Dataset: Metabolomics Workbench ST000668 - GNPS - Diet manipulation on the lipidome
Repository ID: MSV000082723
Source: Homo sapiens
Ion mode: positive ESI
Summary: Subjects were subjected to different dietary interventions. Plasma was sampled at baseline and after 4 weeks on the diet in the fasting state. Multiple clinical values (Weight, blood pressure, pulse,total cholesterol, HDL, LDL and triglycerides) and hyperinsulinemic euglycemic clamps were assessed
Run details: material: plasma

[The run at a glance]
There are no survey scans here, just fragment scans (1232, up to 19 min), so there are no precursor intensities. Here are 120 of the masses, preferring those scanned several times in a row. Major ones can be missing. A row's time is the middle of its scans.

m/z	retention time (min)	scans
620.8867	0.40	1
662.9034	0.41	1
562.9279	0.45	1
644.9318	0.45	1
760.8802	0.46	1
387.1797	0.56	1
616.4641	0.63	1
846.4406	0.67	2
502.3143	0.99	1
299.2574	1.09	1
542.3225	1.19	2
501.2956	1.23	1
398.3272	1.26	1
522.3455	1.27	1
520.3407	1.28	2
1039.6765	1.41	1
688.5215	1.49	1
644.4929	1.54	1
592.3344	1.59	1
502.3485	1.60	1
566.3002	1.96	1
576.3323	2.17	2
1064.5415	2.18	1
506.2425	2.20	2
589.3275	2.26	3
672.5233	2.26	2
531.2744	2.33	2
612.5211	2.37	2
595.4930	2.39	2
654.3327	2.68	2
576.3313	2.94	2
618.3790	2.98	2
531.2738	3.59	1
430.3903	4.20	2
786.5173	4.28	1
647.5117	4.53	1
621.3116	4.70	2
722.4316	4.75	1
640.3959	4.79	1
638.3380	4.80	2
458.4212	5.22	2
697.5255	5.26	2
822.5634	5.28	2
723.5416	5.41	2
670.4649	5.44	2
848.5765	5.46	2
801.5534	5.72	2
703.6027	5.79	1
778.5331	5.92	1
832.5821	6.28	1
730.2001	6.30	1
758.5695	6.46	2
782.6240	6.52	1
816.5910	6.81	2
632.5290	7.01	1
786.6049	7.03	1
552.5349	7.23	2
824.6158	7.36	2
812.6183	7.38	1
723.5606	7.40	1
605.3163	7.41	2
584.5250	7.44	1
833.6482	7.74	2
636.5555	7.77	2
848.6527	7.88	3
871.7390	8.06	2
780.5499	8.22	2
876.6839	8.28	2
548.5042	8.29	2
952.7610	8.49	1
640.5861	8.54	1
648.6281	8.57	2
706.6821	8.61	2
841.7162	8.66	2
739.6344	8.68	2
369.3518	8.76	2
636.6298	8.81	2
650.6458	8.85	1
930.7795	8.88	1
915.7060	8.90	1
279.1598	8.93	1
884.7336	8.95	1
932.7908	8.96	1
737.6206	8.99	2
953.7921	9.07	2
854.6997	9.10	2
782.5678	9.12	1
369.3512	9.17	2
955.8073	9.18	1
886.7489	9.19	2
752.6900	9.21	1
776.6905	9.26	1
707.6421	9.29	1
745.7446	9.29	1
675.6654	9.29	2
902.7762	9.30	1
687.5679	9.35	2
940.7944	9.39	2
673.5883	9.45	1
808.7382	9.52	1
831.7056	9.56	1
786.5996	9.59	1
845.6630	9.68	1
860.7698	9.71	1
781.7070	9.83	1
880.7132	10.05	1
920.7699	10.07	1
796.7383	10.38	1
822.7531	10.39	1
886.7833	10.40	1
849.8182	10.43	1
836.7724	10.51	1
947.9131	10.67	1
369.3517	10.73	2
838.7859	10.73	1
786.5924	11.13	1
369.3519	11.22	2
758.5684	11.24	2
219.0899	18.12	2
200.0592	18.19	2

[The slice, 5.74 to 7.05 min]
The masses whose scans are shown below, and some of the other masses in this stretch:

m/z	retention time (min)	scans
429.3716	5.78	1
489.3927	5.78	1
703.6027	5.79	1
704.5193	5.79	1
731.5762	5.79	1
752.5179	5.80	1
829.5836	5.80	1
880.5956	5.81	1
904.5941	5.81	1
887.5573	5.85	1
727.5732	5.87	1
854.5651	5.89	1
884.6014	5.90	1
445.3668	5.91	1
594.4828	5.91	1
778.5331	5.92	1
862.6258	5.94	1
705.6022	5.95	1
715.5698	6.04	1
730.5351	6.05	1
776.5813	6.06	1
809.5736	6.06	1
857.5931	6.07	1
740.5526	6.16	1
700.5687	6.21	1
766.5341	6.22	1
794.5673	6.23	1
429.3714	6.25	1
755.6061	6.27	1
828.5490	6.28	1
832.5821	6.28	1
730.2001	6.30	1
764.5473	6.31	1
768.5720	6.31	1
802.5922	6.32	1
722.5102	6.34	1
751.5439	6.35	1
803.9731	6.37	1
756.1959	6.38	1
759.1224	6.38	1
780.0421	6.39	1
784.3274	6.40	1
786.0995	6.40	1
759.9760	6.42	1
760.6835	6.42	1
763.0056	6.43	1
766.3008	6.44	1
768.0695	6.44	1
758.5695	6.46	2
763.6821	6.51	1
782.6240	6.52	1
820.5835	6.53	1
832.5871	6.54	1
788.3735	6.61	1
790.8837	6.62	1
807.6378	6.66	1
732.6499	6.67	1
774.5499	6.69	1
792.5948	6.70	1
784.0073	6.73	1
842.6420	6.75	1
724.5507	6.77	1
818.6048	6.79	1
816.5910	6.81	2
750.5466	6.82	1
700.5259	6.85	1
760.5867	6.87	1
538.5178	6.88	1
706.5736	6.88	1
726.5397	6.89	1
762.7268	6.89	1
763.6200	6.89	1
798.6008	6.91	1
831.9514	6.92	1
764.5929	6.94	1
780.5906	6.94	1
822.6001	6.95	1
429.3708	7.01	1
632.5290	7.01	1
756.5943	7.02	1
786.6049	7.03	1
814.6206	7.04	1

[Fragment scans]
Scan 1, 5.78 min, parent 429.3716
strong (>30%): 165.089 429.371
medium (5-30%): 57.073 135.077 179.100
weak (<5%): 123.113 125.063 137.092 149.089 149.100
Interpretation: Ion formula C29H49O2+; adduct and structure open. This scan alone may not settle the call.

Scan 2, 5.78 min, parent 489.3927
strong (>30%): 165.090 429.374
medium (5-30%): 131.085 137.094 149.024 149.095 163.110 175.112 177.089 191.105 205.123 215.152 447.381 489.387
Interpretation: Tentative composition C31H53O4+. (p = 0.56). Class: Prenol lipids.
Peak assignments: 447.381 C29H51O3+ (loss of C2H2O); 429.374 C29H49O2+ (loss of C2H4O2); 205.123 C13H17O2+; 191.105 C12H15O2+; 175.112 C12H15O+; 165.090 C10H13O2+; 149.095 C10H13O+; 149.024 C8H5O3+; 131.085 C10H11+

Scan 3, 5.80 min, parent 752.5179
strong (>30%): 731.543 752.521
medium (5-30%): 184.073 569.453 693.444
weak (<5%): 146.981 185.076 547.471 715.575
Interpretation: Ion formula C40H76NNaO8P+; adduct and structure open. This scan alone may not settle the call. Much of the strong signal is not assigned to this ion.

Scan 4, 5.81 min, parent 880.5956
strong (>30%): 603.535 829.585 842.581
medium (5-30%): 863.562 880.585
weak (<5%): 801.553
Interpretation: Tentative composition C45H87NO13P+. (p = 0.51).
Peak assignments: 880.585 C45H87NO13P+ precursor; 863.562 C45H84O13P+ (loss of NH3); 842.581 C42H85NO13P+ (loss of C3H2); 603.535 C39H71O4+

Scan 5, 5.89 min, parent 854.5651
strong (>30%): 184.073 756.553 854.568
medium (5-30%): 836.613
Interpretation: Tentative composition C50H81NO8P+. This scan alone may not settle the call.

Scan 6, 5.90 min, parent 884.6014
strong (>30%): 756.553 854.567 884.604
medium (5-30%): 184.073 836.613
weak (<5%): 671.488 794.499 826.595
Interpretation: Tentative composition C46H87NNaO13+. This ion alone may not settle the call. (p = 0.50).
Peak assignments: 884.604 C46H87NNaO13+ precursor; 756.553 C40H79NNaO10+

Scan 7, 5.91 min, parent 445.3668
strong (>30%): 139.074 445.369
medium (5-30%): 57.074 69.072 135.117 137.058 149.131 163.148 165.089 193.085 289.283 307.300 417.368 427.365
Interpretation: Ion formula C29H49O3+; adduct and structure open. This scan alone may not settle the call. (p = 0.96).
Chance of each structure for C29H48O3 [M+H]+: CC(=CCC1=C(C)C(=O)C2(C)OC2(C)C1=O)CCCC(C)CCCC(C)CCCC(C)C 0.07; Cc1c(C)c2c(c(C=O)c1O)CCC(C)(CCCC(C)CCCC(C)CCCC(C)C)O2 0.03; something else 0.90
Peak assignments: 445.369 C29H49O3+ precursor; 307.300 C21H39O+; 193.085 C11H13O3+; 163.148 C12H19+; 139.074 C8H11O2+; 135.117 C10H15+

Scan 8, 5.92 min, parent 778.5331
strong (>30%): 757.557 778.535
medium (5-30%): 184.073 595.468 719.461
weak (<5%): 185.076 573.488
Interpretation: Tentative composition C42H78NNaO8P+. Much of the strong signal is not assigned to this ion.

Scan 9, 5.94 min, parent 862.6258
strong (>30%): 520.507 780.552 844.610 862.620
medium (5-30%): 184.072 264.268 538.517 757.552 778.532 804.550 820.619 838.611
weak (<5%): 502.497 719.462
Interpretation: Likely formula C46H87NO13 ([M+H]+, ion C46H88NO13+). (p = 0.93). Class: Sphingolipids.
Peak assignments: 862.620 C46H88NO13+ precursor; 844.610 C46H86NO12+ (loss of H2O); 820.619 C44H86NO12+ (loss of C2H2O); 804.550 C42H78NO13+ (loss of C4H10); 780.552 C40H78NO13+ (loss of C6H10); 778.532 C40H76NO13+ (loss of C6H12); 538.517 C34H68NO3+; 520.507 C34H66NO2+; 502.497 C34H64NO+; 264.268 C18H34N+

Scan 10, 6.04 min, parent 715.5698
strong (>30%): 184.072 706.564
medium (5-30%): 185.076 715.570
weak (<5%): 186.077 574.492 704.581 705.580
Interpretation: Tentative composition C40H80N2O6P+. This scan alone may not settle the call. Much of the strong signal is not assigned to this ion.

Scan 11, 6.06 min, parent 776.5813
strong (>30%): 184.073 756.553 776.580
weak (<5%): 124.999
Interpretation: Tentative composition C42H83NO9P+.

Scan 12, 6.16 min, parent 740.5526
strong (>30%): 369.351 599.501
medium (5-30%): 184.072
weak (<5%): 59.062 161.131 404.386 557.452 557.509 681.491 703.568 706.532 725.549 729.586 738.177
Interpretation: Ion formula C42H79NO7P+; adduct and structure open. (p = 0.91).
Peak assignments: 599.501 C39H67O4+; 369.351 C27H45+; 184.072 C5H15NO4P+

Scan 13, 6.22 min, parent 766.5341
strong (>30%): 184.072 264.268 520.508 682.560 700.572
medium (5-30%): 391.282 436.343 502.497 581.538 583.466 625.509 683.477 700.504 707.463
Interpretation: Tentative composition C41H78NNaO8P+. This scan alone may not settle the call. (p = 0.65).
Peak assignments: 707.463 C38H69NaO8P+ (loss of C3H9N)

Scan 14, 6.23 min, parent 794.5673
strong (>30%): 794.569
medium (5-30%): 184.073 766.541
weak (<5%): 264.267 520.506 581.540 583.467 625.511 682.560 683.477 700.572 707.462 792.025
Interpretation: Tentative composition C45H81NO8P+. (p = 0.62).
Peak assignments: 794.569 C45H81NO8P+ precursor; 766.541 C43H77NO8P+ (loss of C2H4); 707.462 C40H68O8P+ (loss of C5H13N); 520.506 C34H66NO2+; 184.073 C5H15NO4P+

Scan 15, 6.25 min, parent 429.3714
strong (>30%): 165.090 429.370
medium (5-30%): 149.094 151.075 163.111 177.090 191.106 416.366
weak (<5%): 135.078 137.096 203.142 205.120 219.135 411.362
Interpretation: Tentative composition C29H49O2+. (p = 0.84). Class: Prenol lipids.
Chance of each structure: C=C(C)CCCC(C)CCCC(C)CCCC1(C)CCc2c(C)c(O)c(C)c(C)c2O1 as [M+H]+ 0.31; Tocopherylquinone, CC1=C(C)C(=O)C(CCC(C)(O)CCCC(C)CCCC(C)CCCC(C)C)=C(C)C1=O as [M+H-H2O]+ 0.14; C=C(C)C(CCC(C)CCCC(C)C)CCC1(C)CCc2c(C)c(O)c(C)c(C)c2O1 as [M+H]+ 0.04; something else 0.51
Peak assignments: 429.370 C29H49O2+ precursor; 411.362 C29H47O+ (loss of H2O); 203.142 C14H19O+; 191.106 C12H15O2+; 177.090 C11H13O2+; 165.090 C10H13O2+; 163.111 C11H15O+; 151.075 C9H11O2+; 137.096 C9H13O+

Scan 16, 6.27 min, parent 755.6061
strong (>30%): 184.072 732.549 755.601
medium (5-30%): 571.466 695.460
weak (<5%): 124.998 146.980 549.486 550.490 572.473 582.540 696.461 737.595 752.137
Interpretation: Ion formula C43H84N2O6P+; adduct and structure open. This scan alone may not settle the call.

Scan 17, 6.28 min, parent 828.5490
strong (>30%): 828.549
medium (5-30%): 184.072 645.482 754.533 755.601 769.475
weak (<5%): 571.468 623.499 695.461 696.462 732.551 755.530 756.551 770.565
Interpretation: Tentative composition C46H80NNaO8P+. (p = 0.85). Class: Glycerophospholipids. This scan alone may not settle the call.
Peak assignments: 828.549 C46H80NNaO8P+ precursor; 769.475 C43H71NaO8P+ (loss of C3H9N)

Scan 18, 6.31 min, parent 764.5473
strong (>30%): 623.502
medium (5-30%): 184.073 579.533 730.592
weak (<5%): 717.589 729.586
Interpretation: Tentative composition C40H79NO10P+. This scan alone may not settle the call. (p = 0.67).
Peak assignments: 623.502 C34H72O7P+; 579.533 C37H71O4+; 184.073 C5H15NO4P+

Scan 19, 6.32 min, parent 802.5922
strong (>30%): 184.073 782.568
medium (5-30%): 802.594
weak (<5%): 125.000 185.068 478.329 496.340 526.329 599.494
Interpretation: Likely formula C44H84NO9P ([M+H]+, ion C44H85NO9P+). (p = 0.79).
Peak assignments: 802.594 C44H85NO9P+ precursor; 184.073 C5H15NO4P+

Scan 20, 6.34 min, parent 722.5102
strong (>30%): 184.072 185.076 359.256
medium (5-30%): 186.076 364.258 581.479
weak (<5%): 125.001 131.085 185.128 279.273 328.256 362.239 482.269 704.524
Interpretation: Ion formula C41H73NO7P+; adduct and structure open. (p = 0.99). Class: Glycerophospholipids.
Peak assignments: 364.258 C18H39NO4P+; 359.256 C23H35O3+; 184.072 C5H15NO4P+; 125.001 C2H6O4P+

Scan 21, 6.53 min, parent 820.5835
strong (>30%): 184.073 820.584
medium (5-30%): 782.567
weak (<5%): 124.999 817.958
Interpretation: Tentative composition C47H83NO8P+.
Peak assignments: 820.584 C47H83NO8P+ precursor; 782.567 C44H81NO8P+ (loss of C3H2); 184.073 C5H15NO4P+

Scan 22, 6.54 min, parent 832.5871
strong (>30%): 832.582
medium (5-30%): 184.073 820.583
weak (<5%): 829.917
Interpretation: Likely formula C48H82NO8P ([M+H]+, ion C48H83NO8P+). (p = 0.81). Class: Glycerophospholipids.
Peak assignments: 832.582 C48H83NO8P+ precursor; 184.073 C5H15NO4P+

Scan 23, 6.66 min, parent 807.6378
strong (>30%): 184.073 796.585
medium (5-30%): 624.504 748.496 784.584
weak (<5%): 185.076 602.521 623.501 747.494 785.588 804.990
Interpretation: Likely formula C47H87N2O6P ([M+H]+, ion C47H88N2O6P+). (p = 0.90). Class: Sphingolipids.
Peak assignments: 184.073 C5H15NO4P+

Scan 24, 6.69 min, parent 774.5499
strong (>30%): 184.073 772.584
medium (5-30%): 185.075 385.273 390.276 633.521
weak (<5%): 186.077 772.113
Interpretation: Tentative composition C45H77NO7P+.

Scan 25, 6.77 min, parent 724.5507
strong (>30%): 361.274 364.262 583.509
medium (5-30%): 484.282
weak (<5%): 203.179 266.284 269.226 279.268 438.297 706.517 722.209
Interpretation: Formula candidates: C38H79NO9P+ 0.21; C45H74NO6+ 0.19.

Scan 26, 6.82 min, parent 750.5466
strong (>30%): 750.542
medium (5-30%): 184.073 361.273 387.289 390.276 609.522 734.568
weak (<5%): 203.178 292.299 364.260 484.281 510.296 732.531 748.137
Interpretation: Ion formula C43H77NO7P+; adduct and structure open. (p = 0.99). Class: Glycerophospholipids.
Peak assignments: 750.542 C43H77NO7P+ precursor; 732.531 C43H75NO6P+ (loss of H2O); 609.522 C41H69O3+; 510.296 C27H45NO6P+; 484.281 C25H43NO6P+; 387.289 C25H39O3+; 361.273 C23H37O3+; 184.073 C5H15NO4P+

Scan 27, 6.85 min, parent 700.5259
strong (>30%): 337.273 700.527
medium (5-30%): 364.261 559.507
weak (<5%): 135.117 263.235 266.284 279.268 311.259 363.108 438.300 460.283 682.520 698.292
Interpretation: Tentatively the lipid PE O-34:3 (C39H74NO7P, [M+H]+). (p = 0.58).
Peak assignments: 700.527 C39H75NO7P+ precursor; 559.507 C37H67O3+; 460.283 C23H43NO6P+; 337.273 C21H37O3+; 279.268 C19H35O+; 266.284 C18H36N+

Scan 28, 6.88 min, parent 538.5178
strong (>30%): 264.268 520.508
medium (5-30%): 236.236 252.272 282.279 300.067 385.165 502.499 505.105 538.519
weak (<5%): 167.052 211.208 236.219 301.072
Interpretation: The fragments point to ceramide: Cer 18:1;O2/16:0, C34H67NO3, [M+H]+. Double-bond positions are not determined.
Peak assignments: 538.519 C34H68NO3+ precursor; 520.508 C34H66NO2+ (loss of H2O); 502.499 C34H64NO+ (loss of 2 H2O); 282.279 C18H36NO+; 264.268 C18H34N+; 236.236 C16H30N+

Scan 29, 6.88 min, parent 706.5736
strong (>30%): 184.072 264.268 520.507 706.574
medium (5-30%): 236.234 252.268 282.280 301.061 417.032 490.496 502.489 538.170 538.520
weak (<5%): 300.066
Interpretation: Lipid: PC O-31:0 (C39H80NO7P, [M+H]+).
Peak assignments: 706.574 C39H81NO7P+ precursor; 538.520 C34H68NO3+; 520.507 C34H66NO2+; 490.496 C33H64NO+; 282.280 C18H36NO+; 264.268 C18H34N+; 252.268 C17H34N+; 184.072 C5H15NO4P+

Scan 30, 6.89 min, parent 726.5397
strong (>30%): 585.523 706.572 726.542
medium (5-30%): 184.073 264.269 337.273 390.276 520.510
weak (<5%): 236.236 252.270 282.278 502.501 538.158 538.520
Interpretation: Tentative composition C41H77NO7P+. (p = 0.56).
Peak assignments: 726.542 C41H77NO7P+ precursor; 585.523 C39H69O3+; 538.520 C34H68NO3+; 520.510 C34H66NO2+; 502.501 C34H64NO+; 337.273 C21H37O3+; 282.278 C18H36NO+; 264.269 C18H34N+; 252.270 C17H34N+; 236.236 C16H30N+; 184.073 C5H15NO4P+

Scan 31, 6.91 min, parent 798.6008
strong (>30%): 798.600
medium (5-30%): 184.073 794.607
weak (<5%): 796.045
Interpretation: Tentative composition C45H85NO8P+.
Peak assignments: 798.600 C45H85NO8P+ precursor; 184.073 C5H15NO4P+

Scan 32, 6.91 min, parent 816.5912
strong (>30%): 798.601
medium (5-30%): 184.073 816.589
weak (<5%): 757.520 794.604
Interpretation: Tentative composition C46H84NNaO7P+. This ion alone may not settle the call. Much of the strong signal is not assigned to this ion.

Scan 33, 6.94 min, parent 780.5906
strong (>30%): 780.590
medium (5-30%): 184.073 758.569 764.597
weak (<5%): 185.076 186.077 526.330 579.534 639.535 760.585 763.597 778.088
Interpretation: Tentative composition C45H83NO7P+.

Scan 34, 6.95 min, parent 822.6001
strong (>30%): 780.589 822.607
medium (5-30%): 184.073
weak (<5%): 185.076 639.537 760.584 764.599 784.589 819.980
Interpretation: Tentative composition C47H85NO8P+. (p = 0.82). Class: Glycerophospholipids.
Peak assignments: 822.607 C47H85NO8P+ precursor; 780.589 C45H83NO7P+ (loss of C2H2O); 184.073 C5H15NO4P+

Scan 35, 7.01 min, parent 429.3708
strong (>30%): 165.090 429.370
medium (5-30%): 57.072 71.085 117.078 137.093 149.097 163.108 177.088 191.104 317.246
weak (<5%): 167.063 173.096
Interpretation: Tentative composition C29H49O2+. Possibly formed in the source.

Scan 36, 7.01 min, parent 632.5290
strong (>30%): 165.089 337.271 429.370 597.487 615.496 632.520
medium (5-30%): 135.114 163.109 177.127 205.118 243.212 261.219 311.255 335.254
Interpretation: Likely formula C39H66O5 ([M+NH4]+, ion C39H70NO5+). (p = 0.97).
Peak assignments: 632.520 C39H70NO5+ precursor; 615.496 C39H67O5+ (loss of NH3); 597.487 C39H65O4+ (loss of H2O + NH3); 429.370 C29H49O2+; 337.271 C21H37O3+; 243.212 C18H27+; 177.127 C12H17O+

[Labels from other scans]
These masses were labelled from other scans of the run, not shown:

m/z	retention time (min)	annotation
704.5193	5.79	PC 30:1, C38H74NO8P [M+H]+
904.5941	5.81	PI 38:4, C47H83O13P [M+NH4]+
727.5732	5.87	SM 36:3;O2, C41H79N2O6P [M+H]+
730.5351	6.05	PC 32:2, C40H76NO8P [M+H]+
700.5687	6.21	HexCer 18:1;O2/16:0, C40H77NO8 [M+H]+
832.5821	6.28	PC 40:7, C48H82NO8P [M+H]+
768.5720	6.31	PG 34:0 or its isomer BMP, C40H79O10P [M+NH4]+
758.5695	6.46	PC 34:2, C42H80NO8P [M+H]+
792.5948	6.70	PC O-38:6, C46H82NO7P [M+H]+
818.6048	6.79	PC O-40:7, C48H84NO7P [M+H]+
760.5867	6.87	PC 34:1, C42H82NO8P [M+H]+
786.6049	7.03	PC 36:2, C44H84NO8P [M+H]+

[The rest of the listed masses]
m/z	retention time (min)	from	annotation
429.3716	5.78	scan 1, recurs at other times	probably C29H49O2+ (perhaps background, or a peak's tail)
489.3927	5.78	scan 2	tentatively C31H53O4+
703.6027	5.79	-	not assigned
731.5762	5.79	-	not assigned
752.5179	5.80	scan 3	probably C40H76NNaO8P+ (the spectrum may be mixed)
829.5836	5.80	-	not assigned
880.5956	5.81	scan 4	tentatively C45H87NO13P+
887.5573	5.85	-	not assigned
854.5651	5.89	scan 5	tentatively C50H81NO8P+
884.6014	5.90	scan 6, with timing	probably [M+Na]+ of the molecule that gives 862.6258 (C46H87NO13)
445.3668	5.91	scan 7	probably C29H49O3+
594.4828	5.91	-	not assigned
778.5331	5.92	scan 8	tentatively C42H78NNaO8P+ (the spectrum may be mixed)
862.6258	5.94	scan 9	probably C46H87NO13 [M+H]+
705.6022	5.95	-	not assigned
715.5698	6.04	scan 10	tentatively C40H80N2O6P+ (the spectrum may be mixed)
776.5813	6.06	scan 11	tentatively C42H83NO9P+
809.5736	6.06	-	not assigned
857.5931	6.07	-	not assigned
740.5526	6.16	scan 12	C42H79NO7P+
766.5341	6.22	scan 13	tentatively C41H78NNaO8P+
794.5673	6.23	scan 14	tentatively C45H81NO8P+
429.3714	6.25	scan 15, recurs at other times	tentatively C29H49O2+ (perhaps background, or a peak's tail)
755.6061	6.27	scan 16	probably C43H84N2O6P+
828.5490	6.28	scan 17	tentatively C46H80NNaO8P+
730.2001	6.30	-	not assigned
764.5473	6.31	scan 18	tentatively C40H79NO10P+
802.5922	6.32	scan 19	probably C44H84NO9P [M+H]+
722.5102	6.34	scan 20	C41H73NO7P+
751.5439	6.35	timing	probably [M+H]+ of the molecule that gives 768.5720 (PG 34:0 or its isomer BMP)
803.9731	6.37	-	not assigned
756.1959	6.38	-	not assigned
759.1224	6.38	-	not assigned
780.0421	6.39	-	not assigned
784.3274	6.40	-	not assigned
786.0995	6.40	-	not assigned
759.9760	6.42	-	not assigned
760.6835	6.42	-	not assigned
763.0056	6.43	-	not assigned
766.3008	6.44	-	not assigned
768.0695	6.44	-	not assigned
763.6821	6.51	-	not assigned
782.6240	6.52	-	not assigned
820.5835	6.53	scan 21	tentatively C47H83NO8P+
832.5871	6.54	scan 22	probably C48H82NO8P [M+H]+
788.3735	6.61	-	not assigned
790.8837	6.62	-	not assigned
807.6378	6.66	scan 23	probably C47H87N2O6P [M+H]+
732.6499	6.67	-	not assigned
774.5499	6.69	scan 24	tentatively C45H77NO7P+
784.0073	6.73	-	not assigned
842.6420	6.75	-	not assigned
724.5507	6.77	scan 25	not assigned
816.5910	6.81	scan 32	tentatively C46H84NNaO7P+ (the spectrum may be mixed)
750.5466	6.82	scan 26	C43H77NO7P+
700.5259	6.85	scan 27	tentatively PE O-34:3, C39H74NO7P [M+H]+
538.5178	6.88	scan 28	Cer 18:1;O2/16:0, C34H67NO3 [M+H]+
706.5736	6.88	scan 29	PC O-31:0, C39H80NO7P [M+H]+
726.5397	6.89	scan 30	tentatively C41H77NO7P+
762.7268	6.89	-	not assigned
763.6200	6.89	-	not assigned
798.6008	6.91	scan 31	tentatively C45H85NO8P+
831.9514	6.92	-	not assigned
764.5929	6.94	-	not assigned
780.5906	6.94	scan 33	tentatively C45H83NO7P+
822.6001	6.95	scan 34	tentatively C47H85NO8P+
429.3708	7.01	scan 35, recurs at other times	tentatively C29H49O2+ (perhaps background, or a peak's tail)
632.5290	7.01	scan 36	probably C39H66O5 [M+NH4]+
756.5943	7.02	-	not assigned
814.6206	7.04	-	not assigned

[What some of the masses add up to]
- At 5.94 min, 2 masses probably come from one molecule, C46H87NO13: 862.6258 [M+H]+ and 884.6014 [M+Na]+.
- At 6.31 min, 2 masses probably come from one molecule, PG 34:0 or its isomer BMP (C40H79O10P): 768.5720 [M+NH4]+ and 751.5439 [M+H]+.